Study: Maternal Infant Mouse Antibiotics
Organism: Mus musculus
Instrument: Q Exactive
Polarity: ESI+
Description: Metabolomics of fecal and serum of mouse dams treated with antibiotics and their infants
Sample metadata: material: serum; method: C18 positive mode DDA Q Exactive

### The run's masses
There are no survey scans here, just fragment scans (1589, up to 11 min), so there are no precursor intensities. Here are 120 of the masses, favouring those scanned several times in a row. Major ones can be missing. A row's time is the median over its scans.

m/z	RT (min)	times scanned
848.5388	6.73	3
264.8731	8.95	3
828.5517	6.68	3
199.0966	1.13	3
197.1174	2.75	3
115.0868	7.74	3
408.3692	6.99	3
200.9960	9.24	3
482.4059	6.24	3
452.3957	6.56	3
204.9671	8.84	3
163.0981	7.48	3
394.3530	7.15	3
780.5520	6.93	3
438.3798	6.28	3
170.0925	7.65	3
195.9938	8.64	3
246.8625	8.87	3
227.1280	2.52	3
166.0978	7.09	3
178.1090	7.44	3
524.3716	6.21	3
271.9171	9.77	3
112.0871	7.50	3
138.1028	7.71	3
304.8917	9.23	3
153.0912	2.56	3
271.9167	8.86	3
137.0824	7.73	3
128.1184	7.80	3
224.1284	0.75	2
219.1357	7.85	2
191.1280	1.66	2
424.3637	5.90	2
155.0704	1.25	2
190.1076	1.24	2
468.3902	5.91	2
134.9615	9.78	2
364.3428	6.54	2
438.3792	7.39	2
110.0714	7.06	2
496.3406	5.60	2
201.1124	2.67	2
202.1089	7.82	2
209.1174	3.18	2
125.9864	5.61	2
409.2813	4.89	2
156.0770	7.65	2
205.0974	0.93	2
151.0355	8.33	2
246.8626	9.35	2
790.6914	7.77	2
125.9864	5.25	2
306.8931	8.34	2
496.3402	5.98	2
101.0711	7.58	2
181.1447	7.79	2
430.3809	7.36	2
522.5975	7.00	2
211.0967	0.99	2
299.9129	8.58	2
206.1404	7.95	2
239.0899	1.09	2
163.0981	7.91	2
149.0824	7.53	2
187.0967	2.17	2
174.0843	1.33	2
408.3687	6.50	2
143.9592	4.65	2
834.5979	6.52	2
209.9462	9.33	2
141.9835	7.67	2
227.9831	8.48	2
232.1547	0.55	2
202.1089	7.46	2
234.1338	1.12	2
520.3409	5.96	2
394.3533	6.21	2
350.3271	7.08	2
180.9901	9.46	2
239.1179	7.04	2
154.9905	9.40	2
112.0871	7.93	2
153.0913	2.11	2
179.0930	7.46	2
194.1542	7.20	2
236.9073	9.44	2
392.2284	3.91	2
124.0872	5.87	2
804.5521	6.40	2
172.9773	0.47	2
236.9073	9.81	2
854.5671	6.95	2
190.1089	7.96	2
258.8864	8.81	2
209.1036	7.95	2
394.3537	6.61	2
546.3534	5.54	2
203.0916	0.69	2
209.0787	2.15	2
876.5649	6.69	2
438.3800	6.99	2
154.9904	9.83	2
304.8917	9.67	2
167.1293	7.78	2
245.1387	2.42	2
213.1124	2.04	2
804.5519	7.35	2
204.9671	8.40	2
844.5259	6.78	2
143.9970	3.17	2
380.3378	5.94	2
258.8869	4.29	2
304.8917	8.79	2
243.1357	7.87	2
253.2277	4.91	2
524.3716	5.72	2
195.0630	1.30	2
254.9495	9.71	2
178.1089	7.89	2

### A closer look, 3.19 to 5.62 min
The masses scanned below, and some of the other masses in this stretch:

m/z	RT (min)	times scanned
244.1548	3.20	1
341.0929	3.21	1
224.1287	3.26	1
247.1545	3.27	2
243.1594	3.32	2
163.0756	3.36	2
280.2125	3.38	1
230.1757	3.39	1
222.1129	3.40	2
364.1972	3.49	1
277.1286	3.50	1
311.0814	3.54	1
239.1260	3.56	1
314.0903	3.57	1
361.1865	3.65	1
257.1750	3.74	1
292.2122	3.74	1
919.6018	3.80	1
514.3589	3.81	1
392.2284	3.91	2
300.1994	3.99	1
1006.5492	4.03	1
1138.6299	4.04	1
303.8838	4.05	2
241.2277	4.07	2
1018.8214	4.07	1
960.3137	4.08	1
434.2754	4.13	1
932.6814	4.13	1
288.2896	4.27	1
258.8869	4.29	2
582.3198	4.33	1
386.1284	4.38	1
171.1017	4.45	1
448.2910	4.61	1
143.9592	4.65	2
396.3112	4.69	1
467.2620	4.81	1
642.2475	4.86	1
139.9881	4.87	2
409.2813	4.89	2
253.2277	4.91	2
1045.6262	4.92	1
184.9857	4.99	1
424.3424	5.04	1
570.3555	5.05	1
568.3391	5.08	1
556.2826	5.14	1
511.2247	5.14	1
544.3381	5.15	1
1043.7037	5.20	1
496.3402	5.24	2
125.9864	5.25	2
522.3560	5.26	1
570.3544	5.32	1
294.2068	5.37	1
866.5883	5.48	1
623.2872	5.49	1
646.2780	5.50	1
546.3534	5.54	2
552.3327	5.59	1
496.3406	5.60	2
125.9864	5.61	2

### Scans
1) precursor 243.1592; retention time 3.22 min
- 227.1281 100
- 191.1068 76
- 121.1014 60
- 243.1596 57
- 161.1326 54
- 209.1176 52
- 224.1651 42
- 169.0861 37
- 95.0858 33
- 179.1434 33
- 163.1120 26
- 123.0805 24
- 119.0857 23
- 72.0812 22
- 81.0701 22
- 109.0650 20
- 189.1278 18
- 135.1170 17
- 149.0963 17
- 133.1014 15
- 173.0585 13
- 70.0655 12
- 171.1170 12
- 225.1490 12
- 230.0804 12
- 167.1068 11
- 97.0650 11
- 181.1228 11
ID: Formula only (level 4): C13H22O4, [M+H]+.
Assigned peaks:
  81.0701 = C6H9+ (C7H14O4 lost)
  95.0858 = C7H11+ (C6H12O4 lost)
  97.0650 = C6H9O+ (C7H14O3 lost)
  109.0650 = C7H9O+ (C6H14O3 lost)
  119.0857 = C9H11+
  121.1014 = C9H13+ (C4H10O4 lost)
  123.0805 = C8H11O+ (C5H12O3 lost)
  133.1014 = C10H13+
  135.1170 = C10H15+ (C3H8O4 lost)
  149.0963 = C10H13O+
  161.1326 = C12H17+
  163.1120 = C11H15O+
  167.1068 = C10H15O2+ (C3H8O2 lost)
  169.0861 = C9H13O3+ (C4H10O lost)
  171.1170 = C13H15+
  179.1434 = C12H19O+ (CH2O2 + H2O lost)
  181.1228 = C11H17O2+ (C2H6O2 lost)
  189.1278 = C13H17O+ (3 H2O lost)
  191.1068 = C12H15O2+
  209.1176 = C12H17O3+
  225.1490 = C13H21O3+ (H2O lost)
  227.1281 = C12H19O4+ (CH4 lost)
  243.1596 = precursor

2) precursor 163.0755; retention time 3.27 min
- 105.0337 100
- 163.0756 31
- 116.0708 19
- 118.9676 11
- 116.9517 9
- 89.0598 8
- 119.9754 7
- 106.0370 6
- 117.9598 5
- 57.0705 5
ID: Composition C10H11O2+; not identified further. (p = 0.97).
Assigned peaks:
  105.0337 = C7H5O+ (C3H6O lost)
  163.0756 = precursor
Chance of each structure for C10H10O2 [M+H]+:
  Benzoylacetone, CC(=O)CC(=O)c1ccccc1 34%
  Allyl benzoate, C=CCOC(=O)c1ccccc1 18%
  none of these 48%

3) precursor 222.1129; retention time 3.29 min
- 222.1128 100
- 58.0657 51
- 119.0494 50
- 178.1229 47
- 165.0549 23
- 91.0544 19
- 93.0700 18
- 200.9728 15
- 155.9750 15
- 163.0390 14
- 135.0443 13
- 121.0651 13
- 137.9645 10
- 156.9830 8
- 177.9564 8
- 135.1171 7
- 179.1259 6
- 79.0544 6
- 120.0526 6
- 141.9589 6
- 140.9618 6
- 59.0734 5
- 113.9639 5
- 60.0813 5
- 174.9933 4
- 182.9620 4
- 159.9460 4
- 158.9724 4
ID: Composition C12H16NO3+; not identified further. (p = 1.00).
Assigned peaks:
  58.0657 = C3H8N+ (C9H8O3 lost)
  60.0813 = C3H10N+ (C9H6O3 lost)
  79.0544 = C6H7+ (C6H9NO3 lost)
  91.0544 = C7H7+ (C5H9NO3 lost)
  93.0700 = C7H9+ (C5H7NO3 lost)
  119.0494 = C8H7O+ (C4H9NO2 lost)
  121.0651 = C8H9O+ (C4H7NO2 lost)
  135.0443 = C8H7O2+ (C4H9NO lost)
  135.1171 = C10H15+ (C2HNO3 lost)
  163.0390 = C9H7O3+ (C3H9N lost)
  165.0549 = C9H9O3+ (C3H7N lost)
  178.1229 = C11H16NO+ (CO2 lost)
  222.1128 = precursor

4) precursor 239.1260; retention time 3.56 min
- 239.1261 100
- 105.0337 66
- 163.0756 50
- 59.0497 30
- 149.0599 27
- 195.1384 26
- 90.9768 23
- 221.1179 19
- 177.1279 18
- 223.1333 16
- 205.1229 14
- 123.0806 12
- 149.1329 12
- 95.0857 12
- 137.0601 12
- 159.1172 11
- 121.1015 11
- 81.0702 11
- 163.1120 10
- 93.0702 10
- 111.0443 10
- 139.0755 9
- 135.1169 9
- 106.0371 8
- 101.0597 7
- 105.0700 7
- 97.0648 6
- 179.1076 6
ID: Low-mass fragments fit 139.0755 C8H11O2+, 135.1169 C10H15+, 123.0806 C8H11O+, 105.0700 C8H9+, 101.0597 C5H9O2+, 97.0648 C6H9O+, 95.0857 C7H11+, 81.0702 C6H9+, 59.0497 C3H7O+.

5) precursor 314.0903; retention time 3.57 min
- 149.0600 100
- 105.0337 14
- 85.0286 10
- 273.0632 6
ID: Low-mass fragments fit 85.0286 C4H5O2+. Ranked ion formulas (unconfirmed): C12H17N3O5P+ 0.12.

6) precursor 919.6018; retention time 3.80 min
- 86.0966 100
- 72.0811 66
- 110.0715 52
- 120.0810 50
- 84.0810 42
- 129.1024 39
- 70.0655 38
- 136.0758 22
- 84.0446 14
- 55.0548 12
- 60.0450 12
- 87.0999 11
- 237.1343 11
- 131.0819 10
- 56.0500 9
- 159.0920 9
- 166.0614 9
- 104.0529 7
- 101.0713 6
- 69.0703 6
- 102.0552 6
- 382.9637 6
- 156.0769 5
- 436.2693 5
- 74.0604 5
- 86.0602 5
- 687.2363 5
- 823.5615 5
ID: Low-mass fragments fit 159.0920 C10H11N2+, 156.0769 C6H10N3O2+, 136.0758 C8H10NO+, 131.0819 C5H11N2O2+, 129.1024 C6H13N2O+, 120.0810 C8H10N+, 110.0715 C5H8N3+, 102.0552 C4H8NO2+, 101.0713 C4H9N2O+, 86.0966 C5H12N+, 86.0602 C4H8NO+, 84.0810 C5H10N+, 84.0446 C4H6NO+, 74.0604 C3H8NO+, 72.0811 C4H10N+, 70.0655 C4H8N+, 69.0703 C5H9+, 60.0450 C2H6NO+, 56.0500 C3H6N+, 55.0548 C4H7+.

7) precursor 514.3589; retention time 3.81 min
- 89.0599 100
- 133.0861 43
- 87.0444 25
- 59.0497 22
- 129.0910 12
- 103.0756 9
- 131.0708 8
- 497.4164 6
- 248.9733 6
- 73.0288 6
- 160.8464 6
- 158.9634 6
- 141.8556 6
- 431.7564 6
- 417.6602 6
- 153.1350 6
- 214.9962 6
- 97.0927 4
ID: Ion C24H52NO10+, likely [M+NH4]+ of C24H48O10; structure open. (p = 0.87).
Assigned peaks:
  59.0497 = C3H7O+
  73.0288 = C3H5O2+
  87.0444 = C4H7O2+
  89.0599 = C4H9O2+
  103.0756 = C5H11O2+
  129.0910 = C7H13O2+
  131.0708 = C6H11O3+
  133.0861 = C6H13O3+

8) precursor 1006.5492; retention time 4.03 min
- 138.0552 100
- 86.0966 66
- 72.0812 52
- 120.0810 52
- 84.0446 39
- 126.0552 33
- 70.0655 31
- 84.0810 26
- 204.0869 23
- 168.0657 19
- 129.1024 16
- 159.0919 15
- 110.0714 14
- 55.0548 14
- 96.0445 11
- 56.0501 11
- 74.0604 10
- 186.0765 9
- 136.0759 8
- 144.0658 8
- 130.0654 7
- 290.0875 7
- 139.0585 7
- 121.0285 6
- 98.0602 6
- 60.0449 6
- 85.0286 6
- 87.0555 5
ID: Low-mass fragments fit 168.0657 C8H10NO3+, 159.0919 C10H11N2+, 144.0658 C6H10NO3+, 138.0552 C7H8NO2+, 136.0759 C8H10NO+, 130.0654 C9H8N+, 129.1024 C6H13N2O+, 126.0552 C6H8NO2+, 120.0810 C8H10N+, 110.0714 C5H8N3+, 98.0602 C5H8NO+, 96.0445 C5H6NO+, 87.0555 C3H7N2O+, 86.0966 C5H12N+, 85.0286 C4H5O2+, 84.0810 C5H10N+, 84.0446 C4H6NO+, 74.0604 C3H8NO+, 72.0812 C4H10N+, 70.0655 C4H8N+, 60.0449 C2H6NO+.

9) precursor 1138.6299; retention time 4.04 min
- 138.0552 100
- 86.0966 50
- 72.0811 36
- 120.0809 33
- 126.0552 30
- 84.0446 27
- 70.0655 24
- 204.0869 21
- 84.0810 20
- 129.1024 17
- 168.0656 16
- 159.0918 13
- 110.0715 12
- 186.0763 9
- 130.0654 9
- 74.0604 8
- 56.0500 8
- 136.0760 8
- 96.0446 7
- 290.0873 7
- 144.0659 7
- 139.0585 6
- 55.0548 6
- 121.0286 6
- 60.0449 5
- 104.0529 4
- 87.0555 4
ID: Low-mass fragments fit 168.0656 C8H10NO3+, 159.0918 C10H11N2+, 144.0659 C6H10NO3+, 138.0552 C7H8NO2+, 136.0760 C8H10NO+, 130.0654 C9H8N+, 129.1024 C6H13N2O+, 126.0552 C6H8NO2+, 120.0809 C8H10N+, 110.0715 C5H8N3+, 96.0446 C5H6NO+, 86.0966 C5H12N+, 84.0810 C5H10N+, 84.0446 C4H6NO+, 74.0604 C3H8NO+, 72.0811 C4H10N+, 70.0655 C4H8N+, 55.0548 C4H7+.

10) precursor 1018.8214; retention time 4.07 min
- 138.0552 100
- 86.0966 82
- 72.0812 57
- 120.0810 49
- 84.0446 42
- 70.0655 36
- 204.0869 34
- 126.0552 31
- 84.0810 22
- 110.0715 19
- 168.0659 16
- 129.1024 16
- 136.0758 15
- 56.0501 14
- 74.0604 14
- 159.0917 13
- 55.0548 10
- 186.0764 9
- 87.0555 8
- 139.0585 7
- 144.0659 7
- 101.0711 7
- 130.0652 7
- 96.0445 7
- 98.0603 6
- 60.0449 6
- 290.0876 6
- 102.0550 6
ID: Low-mass fragments fit 168.0659 C8H10NO3+, 159.0917 C10H11N2+, 144.0659 C6H10NO3+, 138.0552 C7H8NO2+, 136.0758 C8H10NO+, 130.0652 C9H8N+, 129.1024 C6H13N2O+, 126.0552 C6H8NO2+, 120.0810 C8H10N+, 110.0715 C5H8N3+, 102.0550 C4H8NO2+, 101.0711 C4H9N2O+, 98.0603 C5H8NO+, 96.0445 C5H6NO+, 87.0555 C3H7N2O+, 86.0966 C5H12N+, 84.0810 C5H10N+, 84.0446 C4H6NO+, 74.0604 C3H8NO+, 72.0812 C4H10N+, 70.0655 C4H8N+, 60.0449 C2H6NO+, 55.0548 C4H7+.

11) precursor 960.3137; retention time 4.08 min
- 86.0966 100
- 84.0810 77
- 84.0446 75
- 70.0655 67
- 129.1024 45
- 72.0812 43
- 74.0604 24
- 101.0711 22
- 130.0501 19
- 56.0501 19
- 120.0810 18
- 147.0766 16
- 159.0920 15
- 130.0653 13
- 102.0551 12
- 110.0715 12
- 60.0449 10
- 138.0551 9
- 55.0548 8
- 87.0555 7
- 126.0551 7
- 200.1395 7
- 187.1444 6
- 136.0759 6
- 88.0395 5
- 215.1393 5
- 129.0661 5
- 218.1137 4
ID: Low-mass fragments fit 159.0920 C10H11N2+, 147.0766 C5H11N2O3+, 138.0551 C7H8NO2+, 136.0759 C8H10NO+, 130.0653 C9H8N+, 130.0501 C5H8NO3+, 129.1024 C6H13N2O+, 126.0551 C6H8NO2+, 120.0810 C8H10N+, 110.0715 C5H8N3+, 102.0551 C4H8NO2+, 101.0711 C4H9N2O+, 87.0555 C3H7N2O+, 86.0966 C5H12N+, 84.0810 C5H10N+, 84.0446 C4H6NO+, 74.0604 C3H8NO+, 72.0812 C4H10N+, 70.0655 C4H8N+, 60.0449 C2H6NO+.

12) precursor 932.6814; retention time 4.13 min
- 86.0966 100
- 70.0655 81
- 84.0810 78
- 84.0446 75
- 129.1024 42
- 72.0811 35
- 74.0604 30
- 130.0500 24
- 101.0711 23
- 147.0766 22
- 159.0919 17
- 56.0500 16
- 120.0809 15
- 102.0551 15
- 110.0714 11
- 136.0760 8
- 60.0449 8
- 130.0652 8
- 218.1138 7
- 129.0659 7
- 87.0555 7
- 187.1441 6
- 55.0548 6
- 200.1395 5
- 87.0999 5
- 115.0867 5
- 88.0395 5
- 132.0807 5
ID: Low-mass fragments fit 159.0919 C10H11N2+, 147.0766 C5H11N2O3+, 136.0760 C8H10NO+, 130.0652 C9H8N+, 130.0500 C5H8NO3+, 129.1024 C6H13N2O+, 129.0659 C5H9N2O2+, 120.0809 C8H10N+, 115.0867 C5H11N2O+, 110.0714 C5H8N3+, 102.0551 C4H8NO2+, 101.0711 C4H9N2O+, 88.0395 C3H6NO2+, 87.0555 C3H7N2O+, 86.0966 C5H12N+, 84.0810 C5H10N+, 84.0446 C4H6NO+, 74.0604 C3H8NO+, 72.0811 C4H10N+, 70.0655 C4H8N+, 60.0449 C2H6NO+, 56.0500 C3H6N+, 55.0548 C4H7+.

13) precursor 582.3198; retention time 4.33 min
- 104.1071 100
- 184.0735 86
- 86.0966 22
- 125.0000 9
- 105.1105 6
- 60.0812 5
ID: Ion formula probably C30H49NO8P+. (p = 0.76). Class: Glycerophospholipids.
Assigned peaks:
  60.0812 = C3H10N+
  86.0966 = C5H12N+
  104.1071 = C5H14NO+
  125.0000 = C2H6O4P+
  184.0735 = C5H15NO4P+

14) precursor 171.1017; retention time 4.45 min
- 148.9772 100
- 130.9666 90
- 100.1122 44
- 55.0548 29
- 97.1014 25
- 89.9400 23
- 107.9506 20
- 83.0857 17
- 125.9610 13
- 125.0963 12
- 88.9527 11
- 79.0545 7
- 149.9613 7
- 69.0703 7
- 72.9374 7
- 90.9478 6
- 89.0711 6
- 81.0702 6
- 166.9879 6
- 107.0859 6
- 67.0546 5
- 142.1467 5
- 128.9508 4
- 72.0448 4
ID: Ion C9H15O3+, likely [M+H]+ of C9H14O3; structure open. Much of the strong signal is not assigned to this ion.

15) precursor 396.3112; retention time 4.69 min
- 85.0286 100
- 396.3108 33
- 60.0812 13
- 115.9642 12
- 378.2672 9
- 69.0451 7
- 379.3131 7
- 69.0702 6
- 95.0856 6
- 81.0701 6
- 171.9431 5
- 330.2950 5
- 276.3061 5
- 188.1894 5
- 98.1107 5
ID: Composition C23H42NO4+; not identified further. (p = 0.97). Class: Fatty Acyls. A better scan would help confirm this.
Assigned peaks:
  60.0812 = C3H10N+
  69.0702 = C5H9+
  81.0701 = C6H9+
  85.0286 = C4H5O2+
  95.0856 = C7H11+
  396.3108 = precursor

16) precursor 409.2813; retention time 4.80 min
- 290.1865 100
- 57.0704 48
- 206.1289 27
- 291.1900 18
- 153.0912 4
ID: Ranked ion formulas (unconfirmed): C21H37N4O4+ 0.64; C18H38FN4O5+ 0.16. The first would be C21H36N4O4 as [M+H]+. Under C21H37N4O4+: assigned product ions: 290.1865 C16H24N3O2+, 206.1289 C11H16N3O+, 153.0912 C9H13O2+, 57.0704 C4H9+.

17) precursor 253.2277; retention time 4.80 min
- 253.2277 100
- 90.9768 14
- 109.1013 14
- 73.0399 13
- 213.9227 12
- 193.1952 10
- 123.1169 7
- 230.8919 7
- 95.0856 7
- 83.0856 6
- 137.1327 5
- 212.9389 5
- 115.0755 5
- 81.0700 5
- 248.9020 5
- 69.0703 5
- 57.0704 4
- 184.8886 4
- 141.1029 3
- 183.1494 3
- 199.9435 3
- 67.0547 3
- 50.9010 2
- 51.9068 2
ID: Ion formula probably C15H29N2O+. (p = 0.51).
Assigned peaks:
  57.0704 = C4H9+ (C11H20N2O lost)
  67.0547 = C5H7+ (C10H22N2O lost)
  69.0703 = C5H9+ (C10H20N2O lost)
  73.0399 = C2H5N2O+ (C13H24 lost)
  81.0700 = C6H9+ (C9H20N2O lost)
  83.0856 = C6H11+ (C9H18N2O lost)
  95.0856 = C7H11+ (C8H18N2O lost)
  109.1013 = C8H13+ (C7H16N2O lost)
  123.1169 = C9H15+ (C6H14N2O lost)
  137.1327 = C10H17+ (C5H12N2O lost)
  141.1029 = C7H13N2O+ (C8H16 lost)
  183.1494 = C10H19N2O+ (C5H10 lost)
  193.1952 = C14H25+ (CH4N2O lost)
  253.2277 = precursor

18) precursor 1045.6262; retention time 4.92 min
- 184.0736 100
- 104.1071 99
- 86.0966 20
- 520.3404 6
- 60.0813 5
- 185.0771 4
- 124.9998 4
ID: Low-mass fragments fit 104.1071 C5H14NO+, 86.0966 C5H12N+, 60.0813 C3H10N+.

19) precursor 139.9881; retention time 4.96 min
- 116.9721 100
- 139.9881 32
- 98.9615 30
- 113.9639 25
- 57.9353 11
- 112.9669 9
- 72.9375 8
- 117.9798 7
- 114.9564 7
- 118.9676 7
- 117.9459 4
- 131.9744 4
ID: Likely inorganic or metal-containing ion. (p = 0.80)

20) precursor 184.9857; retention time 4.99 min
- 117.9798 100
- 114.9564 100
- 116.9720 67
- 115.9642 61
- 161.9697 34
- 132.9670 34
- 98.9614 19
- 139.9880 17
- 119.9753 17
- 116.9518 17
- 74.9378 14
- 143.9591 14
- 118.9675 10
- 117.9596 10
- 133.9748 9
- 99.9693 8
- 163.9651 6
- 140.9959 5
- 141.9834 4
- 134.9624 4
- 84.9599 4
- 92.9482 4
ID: Likely inorganic or metal-containing ion. (p = 0.80)

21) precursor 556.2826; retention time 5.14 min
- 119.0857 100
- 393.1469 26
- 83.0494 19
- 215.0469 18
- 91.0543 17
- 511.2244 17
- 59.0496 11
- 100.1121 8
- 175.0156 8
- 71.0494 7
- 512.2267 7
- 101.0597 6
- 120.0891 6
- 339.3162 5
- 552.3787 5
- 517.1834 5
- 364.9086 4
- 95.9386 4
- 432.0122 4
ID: Mass differences fit C2H7N to 511.2244. Low-mass fragments fit 119.0857 C9H11+, 101.0597 C5H9O2+, 100.1121 C6H14N+, 91.0543 C7H7+, 83.0494 C5H7O+, 71.0494 C4H7O+, 59.0496 C3H7O+. Ranked ion formulas (unconfirmed): C31H43NO6P+ 0.34.

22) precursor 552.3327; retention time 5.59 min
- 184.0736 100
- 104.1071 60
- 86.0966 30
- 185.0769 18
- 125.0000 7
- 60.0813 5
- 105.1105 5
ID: Tentatively the lipid LPC 18:2;O2 (C26H50NO9P, [M+H]+). (p = 0.89).
Assigned peaks:
  60.0813 = C3H10N+
  86.0966 = C5H12N+
  104.1071 = C5H14NO+
  125.0000 = C2H6O4P+
  184.0736 = C5H15NO4P+

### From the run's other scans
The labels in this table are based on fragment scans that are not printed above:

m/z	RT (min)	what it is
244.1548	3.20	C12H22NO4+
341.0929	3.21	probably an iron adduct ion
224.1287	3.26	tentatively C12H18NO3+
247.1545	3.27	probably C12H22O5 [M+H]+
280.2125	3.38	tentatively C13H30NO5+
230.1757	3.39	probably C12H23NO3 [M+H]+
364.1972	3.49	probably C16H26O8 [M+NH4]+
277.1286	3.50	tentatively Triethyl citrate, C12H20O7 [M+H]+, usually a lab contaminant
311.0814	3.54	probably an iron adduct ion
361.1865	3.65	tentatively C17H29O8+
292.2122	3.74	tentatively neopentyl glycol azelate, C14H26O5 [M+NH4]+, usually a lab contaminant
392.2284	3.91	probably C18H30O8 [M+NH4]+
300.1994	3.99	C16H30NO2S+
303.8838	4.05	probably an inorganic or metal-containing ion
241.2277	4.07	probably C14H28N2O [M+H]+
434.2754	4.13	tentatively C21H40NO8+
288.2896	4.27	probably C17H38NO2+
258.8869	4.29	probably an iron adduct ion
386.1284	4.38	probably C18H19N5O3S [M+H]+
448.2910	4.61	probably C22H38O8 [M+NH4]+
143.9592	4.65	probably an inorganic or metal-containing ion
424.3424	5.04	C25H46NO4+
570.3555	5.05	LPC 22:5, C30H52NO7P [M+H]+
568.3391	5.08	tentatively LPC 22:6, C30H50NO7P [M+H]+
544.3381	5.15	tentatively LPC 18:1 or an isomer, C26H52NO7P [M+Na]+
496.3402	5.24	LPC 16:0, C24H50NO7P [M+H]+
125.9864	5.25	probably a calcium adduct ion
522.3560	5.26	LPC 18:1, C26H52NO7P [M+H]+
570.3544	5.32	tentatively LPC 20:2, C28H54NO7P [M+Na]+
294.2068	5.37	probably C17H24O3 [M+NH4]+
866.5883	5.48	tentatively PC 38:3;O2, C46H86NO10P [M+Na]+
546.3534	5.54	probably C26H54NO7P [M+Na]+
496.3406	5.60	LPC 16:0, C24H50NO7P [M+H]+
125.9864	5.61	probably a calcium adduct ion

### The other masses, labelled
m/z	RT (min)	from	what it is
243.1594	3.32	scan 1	probably C13H22O4 [M+H]+
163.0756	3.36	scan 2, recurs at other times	C10H11O2+ (perhaps background, or a peak's tail)
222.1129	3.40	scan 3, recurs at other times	C12H16NO3+ (perhaps background, or a peak's tail)
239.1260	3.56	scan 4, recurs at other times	no label (perhaps background, or a peak's tail)
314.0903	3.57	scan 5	no label
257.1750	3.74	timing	probably [M+H-H2O]+ of the molecule that gives 292.2122 (tentatively neopentyl glycol azelate), usually a lab contaminant
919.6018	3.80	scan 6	no label
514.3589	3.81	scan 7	probably C24H48O10 [M+NH4]+
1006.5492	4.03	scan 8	no label
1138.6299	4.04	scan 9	no label
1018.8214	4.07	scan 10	no label
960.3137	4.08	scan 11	no label
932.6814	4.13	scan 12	no label
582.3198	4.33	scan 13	tentatively C30H49NO8P+
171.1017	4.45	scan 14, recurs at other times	probably C9H14O3 [M+H]+ (the spectrum may be mixed) (perhaps background, or a peak's tail)
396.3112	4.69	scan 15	probably C23H42NO4+
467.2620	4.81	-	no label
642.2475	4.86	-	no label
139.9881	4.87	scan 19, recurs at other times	probably an inorganic or metal-containing ion (perhaps background, or a peak's tail)
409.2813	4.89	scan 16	no label
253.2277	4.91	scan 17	tentatively C15H29N2O+
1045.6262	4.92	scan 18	no label
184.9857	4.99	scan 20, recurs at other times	probably an inorganic or metal-containing ion (perhaps background, or a peak's tail)
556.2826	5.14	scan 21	no label
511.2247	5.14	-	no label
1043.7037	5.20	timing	probably [2M+H]+ of the molecule that gives 522.3560 (LPC 18:1)
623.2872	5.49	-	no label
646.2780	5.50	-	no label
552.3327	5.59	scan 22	tentatively LPC 18:2;O2, C26H50NO9P [M+H]+

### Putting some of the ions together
- At 3.74 min, 2 masses probably come from one molecule, tentatively neopentyl glycol azelate (C14H26O5), usually a lab contaminant: 292.2122 [M+NH4]+ and 257.1750 [M+H-H2O]+.
- At 5.26 min, 2 masses probably come from one molecule, LPC 18:1 (C26H52NO7P): 522.3560 [M+H]+ and 1043.7037 [2M+H]+.